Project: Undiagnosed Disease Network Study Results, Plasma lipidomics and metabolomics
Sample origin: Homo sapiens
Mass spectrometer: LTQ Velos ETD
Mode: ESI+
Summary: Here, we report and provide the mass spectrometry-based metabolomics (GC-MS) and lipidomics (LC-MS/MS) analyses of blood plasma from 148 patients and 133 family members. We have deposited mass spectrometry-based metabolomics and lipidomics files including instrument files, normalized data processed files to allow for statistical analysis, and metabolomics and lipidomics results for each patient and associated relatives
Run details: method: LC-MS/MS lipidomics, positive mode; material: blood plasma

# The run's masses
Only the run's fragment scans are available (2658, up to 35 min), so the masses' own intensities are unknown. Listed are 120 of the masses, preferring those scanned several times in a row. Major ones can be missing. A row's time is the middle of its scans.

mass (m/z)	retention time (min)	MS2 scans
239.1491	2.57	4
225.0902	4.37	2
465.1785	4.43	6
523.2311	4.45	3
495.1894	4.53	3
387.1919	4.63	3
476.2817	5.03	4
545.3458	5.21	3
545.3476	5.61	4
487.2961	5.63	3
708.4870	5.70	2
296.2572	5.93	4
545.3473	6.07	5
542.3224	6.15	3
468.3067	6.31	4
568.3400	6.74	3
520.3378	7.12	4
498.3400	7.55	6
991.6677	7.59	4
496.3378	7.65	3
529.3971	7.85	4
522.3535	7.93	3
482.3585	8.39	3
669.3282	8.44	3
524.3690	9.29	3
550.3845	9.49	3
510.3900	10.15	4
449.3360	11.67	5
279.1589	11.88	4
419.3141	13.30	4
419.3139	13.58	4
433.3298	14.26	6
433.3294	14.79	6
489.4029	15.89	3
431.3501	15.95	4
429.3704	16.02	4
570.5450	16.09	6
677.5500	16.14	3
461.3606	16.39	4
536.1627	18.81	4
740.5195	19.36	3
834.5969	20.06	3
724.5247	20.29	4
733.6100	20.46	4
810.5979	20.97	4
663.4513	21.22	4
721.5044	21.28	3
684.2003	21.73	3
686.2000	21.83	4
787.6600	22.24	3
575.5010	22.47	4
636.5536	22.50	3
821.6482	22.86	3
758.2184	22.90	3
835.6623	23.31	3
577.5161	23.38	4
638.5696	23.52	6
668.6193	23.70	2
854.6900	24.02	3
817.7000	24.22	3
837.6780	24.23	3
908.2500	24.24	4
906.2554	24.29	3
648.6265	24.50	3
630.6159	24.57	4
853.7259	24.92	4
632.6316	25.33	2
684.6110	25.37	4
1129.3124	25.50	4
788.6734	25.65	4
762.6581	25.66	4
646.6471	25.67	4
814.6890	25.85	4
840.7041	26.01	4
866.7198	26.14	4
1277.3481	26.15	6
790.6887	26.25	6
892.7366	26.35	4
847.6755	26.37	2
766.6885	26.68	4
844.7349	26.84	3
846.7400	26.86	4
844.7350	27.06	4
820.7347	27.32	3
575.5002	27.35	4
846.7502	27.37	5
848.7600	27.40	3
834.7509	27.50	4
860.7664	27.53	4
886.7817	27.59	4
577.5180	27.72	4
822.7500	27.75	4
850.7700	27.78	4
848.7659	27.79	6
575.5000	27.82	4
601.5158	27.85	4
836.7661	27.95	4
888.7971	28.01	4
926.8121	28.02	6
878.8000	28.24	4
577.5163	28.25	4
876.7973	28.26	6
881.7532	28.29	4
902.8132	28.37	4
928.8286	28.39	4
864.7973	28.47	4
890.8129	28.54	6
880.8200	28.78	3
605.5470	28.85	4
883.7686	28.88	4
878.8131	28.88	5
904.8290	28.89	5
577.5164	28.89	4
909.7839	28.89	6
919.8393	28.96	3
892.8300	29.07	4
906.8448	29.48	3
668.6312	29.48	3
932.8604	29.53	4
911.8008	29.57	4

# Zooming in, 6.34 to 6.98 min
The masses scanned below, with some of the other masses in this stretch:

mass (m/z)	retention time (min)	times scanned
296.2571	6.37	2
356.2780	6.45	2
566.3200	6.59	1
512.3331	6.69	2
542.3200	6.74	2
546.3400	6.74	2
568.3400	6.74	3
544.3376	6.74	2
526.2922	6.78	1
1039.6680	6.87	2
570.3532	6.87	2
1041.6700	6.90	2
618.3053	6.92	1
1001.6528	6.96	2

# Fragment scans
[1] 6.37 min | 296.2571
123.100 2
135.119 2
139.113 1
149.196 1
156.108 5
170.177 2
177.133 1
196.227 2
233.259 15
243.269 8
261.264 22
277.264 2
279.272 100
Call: Composition C18H34NO2+; not identified further. A better scan would help confirm this. Much of the strong signal is not assigned to this ion.

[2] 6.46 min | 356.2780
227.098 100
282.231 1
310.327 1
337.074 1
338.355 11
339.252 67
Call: Ion formula probably C20H38NO4+. Much of the strong signal is not assigned to this ion.

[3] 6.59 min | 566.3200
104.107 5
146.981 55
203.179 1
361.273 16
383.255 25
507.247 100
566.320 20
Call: Probably LPC 20:4, C28H50NO7P, as [M+Na]+.
Assigned peaks: m/z 104.107 C5H14NO+; m/z 146.981 C2H5NaO4P+; m/z 361.273 C23H37O3+; m/z 507.247 C25H41NaO7P+ (loss of C3H9N); m/z 566.320 C28H50NNaO7P+ precursor

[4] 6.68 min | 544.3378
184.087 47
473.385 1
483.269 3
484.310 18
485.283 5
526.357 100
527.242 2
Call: Ion formula probably C28H51NO7P+. A better scan would help confirm this. Much of the strong signal is not assigned to this ion.

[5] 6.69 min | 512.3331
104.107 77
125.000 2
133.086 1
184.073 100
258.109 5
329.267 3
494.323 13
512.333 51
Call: A weak lead: LPC 16:0;O, C24H50NO8P, [M+H]+.
Assigned peaks: m/z 104.107 C5H14NO+; m/z 184.073 C5H15NO4P+; m/z 258.109 C8H21NO6P+; m/z 494.323 C24H49NO7P+ (loss of H2O); m/z 512.333 C24H51NO8P+ precursor

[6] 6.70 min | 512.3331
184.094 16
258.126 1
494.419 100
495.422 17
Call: Ion formula probably C24H51NO8P+. A better scan would help confirm this. Much of the strong signal is not assigned to this ion.

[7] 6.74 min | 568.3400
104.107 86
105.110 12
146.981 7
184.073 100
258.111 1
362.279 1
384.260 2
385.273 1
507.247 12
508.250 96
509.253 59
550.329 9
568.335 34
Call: A weak lead: LPC 22:6, C30H50NO7P, [M+H]+.
Assigned peaks: m/z 104.107 C5H14NO+; m/z 184.073 C5H15NO4P+; m/z 550.329 C30H49NO6P+ (loss of H2O); m/z 568.335 C30H51NO7P+ precursor

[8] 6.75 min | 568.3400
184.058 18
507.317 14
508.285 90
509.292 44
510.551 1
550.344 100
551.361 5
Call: Composition C30H51NO7P+; not identified further. A better scan would help confirm this.

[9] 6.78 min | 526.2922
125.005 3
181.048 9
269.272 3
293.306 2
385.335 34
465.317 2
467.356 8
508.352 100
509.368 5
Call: Ion formula probably C27H45NO7P+. A better scan would help confirm this.

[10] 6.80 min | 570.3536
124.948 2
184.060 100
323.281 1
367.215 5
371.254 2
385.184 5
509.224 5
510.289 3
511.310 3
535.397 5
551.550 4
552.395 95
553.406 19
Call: Ion formula probably C30H53NO7P+. A better scan would help confirm this. Much of the strong signal is not assigned to this ion.

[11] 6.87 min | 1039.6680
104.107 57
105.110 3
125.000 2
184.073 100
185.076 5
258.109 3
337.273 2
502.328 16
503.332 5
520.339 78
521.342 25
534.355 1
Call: Ion formula probably C52H101N2O14P2+.
Assigned peaks: m/z 104.107 C5H14NO+; m/z 184.073 C5H15NO4P+

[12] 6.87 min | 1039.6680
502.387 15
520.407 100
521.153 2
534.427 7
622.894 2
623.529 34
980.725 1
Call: Ion formula probably C52H101N2O14P2+. A better scan would help confirm this. Much of the strong signal is not assigned to this ion.

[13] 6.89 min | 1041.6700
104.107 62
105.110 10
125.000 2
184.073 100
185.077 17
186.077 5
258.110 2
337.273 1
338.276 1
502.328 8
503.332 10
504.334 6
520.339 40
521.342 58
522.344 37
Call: Ion formula probably C52H101N2O14P2+. The selected precursor is its M+2 isotope peak.

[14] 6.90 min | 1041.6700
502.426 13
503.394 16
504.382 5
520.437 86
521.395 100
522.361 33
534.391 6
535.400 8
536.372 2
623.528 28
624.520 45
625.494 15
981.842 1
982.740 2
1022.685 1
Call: Ion formula probably C52H101N2O14P2+. The selected precursor is its M+2 isotope peak.

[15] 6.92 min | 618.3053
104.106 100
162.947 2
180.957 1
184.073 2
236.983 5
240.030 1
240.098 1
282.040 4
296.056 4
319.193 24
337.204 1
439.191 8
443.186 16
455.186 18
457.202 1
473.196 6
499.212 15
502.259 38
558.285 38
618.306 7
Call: Mass differences fit C2H4O2 to 558.285. Low-mass fragments fit 104.106 C5H14NO+. Commonly read as 104.106 (choline), though other structures fit.

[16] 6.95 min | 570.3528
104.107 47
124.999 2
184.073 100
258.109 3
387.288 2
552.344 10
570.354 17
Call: Lipid: LPC 22:5 (C30H52NO7P, [M+H]+).
Assigned peaks: m/z 104.107 C5H14NO+; m/z 184.073 C5H15NO4P+; m/z 552.344 C30H51NO6P+ (loss of H2O); m/z 570.354 C30H53NO7P+ precursor

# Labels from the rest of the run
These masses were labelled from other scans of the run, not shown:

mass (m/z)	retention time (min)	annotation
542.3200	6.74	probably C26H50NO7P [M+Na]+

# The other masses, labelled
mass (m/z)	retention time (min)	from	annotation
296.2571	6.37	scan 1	probably C18H34NO2+ (the spectrum may be mixed)
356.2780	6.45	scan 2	tentatively C20H38NO4+ (the spectrum may be mixed), in a PEG-type series, so probably a contaminant
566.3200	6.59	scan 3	likely LPC 20:4, C28H50NO7P [M+Na]+
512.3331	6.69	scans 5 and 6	tentatively LPC 16:0;O, C24H50NO8P [M+H]+
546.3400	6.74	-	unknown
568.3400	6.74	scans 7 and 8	tentatively LPC 22:6, C30H50NO7P [M+H]+
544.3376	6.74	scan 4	tentatively C28H51NO7P+ (the spectrum may be mixed)
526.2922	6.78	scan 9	tentatively C27H45NO7P+
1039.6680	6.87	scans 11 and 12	tentatively C52H101N2O14P2+
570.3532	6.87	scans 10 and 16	LPC 22:5, C30H52NO7P [M+H]+
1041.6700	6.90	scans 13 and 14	perhaps an isotope peak of C52H101N2O14P2+
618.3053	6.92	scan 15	unknown
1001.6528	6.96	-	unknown